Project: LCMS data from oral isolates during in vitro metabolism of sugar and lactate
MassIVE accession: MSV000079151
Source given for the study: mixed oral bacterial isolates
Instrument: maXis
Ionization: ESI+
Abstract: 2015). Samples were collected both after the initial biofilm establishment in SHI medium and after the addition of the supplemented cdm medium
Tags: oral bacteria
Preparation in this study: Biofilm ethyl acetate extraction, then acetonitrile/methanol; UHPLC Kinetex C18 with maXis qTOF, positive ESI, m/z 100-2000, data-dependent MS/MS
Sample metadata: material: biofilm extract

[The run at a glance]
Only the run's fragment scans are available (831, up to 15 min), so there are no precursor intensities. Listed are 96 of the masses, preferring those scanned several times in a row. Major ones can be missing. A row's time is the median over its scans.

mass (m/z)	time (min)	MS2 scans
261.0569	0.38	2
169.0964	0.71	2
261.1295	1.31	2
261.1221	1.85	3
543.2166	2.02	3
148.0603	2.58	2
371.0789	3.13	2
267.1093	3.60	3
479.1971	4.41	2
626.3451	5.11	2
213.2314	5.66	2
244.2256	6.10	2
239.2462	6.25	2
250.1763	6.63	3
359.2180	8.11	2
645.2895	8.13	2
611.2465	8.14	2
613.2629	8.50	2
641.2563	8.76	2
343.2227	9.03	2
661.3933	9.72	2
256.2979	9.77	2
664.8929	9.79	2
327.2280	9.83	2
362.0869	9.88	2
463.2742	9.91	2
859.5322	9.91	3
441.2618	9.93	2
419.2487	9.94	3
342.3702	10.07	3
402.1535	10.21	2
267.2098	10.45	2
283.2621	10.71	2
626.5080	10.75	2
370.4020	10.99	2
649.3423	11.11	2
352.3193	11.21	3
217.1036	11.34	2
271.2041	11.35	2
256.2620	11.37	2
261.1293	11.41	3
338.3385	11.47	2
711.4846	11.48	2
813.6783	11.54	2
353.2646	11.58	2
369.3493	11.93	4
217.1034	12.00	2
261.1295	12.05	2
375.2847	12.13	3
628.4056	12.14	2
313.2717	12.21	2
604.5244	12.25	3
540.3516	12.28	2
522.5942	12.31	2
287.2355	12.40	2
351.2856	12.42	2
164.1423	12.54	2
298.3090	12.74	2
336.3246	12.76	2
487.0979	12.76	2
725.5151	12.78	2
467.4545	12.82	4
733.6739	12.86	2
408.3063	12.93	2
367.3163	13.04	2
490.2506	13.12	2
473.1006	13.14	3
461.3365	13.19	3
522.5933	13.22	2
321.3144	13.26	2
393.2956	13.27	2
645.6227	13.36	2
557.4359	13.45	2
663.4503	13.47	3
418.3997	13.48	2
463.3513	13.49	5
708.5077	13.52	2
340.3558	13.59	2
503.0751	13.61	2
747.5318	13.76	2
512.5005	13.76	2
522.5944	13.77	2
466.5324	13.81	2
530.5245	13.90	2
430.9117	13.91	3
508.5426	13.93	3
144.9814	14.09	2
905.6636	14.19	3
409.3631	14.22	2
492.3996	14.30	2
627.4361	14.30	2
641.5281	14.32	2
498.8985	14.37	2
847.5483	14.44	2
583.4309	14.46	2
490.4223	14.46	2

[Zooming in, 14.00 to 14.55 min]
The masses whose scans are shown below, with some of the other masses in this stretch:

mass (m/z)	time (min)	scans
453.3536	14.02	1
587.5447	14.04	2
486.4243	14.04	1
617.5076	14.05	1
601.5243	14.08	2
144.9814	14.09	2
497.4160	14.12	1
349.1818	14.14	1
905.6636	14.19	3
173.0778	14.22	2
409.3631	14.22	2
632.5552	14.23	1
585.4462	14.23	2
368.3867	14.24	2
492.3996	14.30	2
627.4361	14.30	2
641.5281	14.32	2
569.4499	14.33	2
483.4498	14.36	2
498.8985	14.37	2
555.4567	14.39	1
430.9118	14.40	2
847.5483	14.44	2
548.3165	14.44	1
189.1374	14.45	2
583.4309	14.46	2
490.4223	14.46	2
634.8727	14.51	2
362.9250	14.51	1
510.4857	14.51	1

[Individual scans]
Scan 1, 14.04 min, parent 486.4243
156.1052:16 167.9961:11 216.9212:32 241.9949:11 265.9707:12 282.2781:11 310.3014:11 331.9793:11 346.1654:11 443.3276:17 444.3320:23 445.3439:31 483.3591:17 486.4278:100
No annotation.

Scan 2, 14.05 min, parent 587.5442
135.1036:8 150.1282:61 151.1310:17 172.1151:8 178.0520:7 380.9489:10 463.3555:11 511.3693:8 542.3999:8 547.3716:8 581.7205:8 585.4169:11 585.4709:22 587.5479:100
Fragments with one fitting formula: 150.1282 C10H16N+.

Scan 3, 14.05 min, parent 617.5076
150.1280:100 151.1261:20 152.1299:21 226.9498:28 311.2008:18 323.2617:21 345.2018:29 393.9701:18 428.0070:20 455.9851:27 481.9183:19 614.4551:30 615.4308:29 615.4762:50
Fragments with one fitting formula: 150.1280 C10H16N+.

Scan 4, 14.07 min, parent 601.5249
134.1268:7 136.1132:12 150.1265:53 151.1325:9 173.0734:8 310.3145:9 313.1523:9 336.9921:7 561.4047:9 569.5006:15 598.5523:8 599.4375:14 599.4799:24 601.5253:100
Fragments with one fitting formula: 136.1132 C9H14N+, 134.1268 C5H16N3O+.

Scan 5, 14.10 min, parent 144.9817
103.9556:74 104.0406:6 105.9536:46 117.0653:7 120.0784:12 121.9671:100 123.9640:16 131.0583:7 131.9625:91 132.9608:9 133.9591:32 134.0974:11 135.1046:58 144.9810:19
Likely inorganic or metal-containing ion.

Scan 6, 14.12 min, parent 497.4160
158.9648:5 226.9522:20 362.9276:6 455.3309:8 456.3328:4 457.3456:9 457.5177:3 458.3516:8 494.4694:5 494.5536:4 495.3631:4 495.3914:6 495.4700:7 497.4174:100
Not annotated.

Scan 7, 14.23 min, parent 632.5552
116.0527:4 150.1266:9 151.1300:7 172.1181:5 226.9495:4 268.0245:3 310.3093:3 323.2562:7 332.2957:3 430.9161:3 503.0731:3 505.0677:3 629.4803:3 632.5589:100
Ion formula probably C38H75NNaO4+. This ion alone may not settle the call.

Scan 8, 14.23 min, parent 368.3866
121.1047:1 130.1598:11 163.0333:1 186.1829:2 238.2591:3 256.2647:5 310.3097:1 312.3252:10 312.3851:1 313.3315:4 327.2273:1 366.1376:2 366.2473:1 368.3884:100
Ion formula probably C24H50NO+. A better scan would help confirm this.
Assigned peaks:
130.1598 C8H20N+
186.1829 C11H24NO+ (loss of C13H26)
256.2647 C16H34NO+ (loss of C8H16)
310.3097 C20H40NO+ (loss of C4H10)
312.3252 C20H42NO+ (loss of C4H8)
368.3884 C24H50NO+ (precursor)

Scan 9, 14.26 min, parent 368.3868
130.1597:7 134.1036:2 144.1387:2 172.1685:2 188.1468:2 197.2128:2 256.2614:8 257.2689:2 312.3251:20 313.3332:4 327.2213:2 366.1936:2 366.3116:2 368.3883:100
Ion formula probably C24H50NO+. A better scan would help confirm this.
Assigned peaks:
130.1597 C8H20N+
144.1387 C8H18NO+
172.1685 C10H22NO+ (loss of C14H28)
256.2614 C16H34NO+ (loss of C8H16)
312.3251 C20H42NO+ (loss of C4H8)
368.3883 C24H50NO+ (precursor)

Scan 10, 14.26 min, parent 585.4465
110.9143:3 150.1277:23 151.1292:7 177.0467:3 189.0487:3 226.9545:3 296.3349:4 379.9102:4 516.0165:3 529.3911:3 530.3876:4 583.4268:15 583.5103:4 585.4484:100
Not annotated.

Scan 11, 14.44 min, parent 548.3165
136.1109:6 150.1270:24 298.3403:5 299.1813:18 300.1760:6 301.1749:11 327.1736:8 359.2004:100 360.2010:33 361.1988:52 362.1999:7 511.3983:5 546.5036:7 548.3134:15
Tentative formulas, best first: C30H47NO6P+ 0.09.

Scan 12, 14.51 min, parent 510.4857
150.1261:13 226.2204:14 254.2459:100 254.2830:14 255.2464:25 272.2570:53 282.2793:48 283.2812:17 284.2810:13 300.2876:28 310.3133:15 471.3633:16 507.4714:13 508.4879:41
Ion formula probably C32H64NO3+. A better scan would help confirm this.
Assigned peaks:
150.1261 C10H16N+
254.2459 C16H32NO+
254.2830 C17H36N+
272.2570 C16H34NO2+
282.2793 C18H36NO+
300.2876 C18H38NO2+
310.3133 C20H40NO+

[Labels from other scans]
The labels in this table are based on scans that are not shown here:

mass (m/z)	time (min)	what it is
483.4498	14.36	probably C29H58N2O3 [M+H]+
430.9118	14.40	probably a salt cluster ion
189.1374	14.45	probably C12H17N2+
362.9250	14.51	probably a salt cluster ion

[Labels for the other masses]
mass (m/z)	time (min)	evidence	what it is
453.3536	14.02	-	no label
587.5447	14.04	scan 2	no label
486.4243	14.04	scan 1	no label
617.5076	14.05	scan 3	no label
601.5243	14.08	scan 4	no label
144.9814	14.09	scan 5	probably an inorganic or metal-containing ion
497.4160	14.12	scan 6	no label
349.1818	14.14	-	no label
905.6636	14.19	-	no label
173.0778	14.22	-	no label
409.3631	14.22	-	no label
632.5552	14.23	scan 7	tentatively C38H75NNaO4+
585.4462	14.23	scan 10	no label
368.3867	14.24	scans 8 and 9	tentatively C24H50NO+
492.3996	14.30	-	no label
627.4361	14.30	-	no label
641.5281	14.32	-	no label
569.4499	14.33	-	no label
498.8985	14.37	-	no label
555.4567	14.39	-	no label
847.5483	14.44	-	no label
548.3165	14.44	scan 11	no label
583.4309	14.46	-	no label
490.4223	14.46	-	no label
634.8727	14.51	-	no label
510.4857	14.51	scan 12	tentatively C32H64NO3+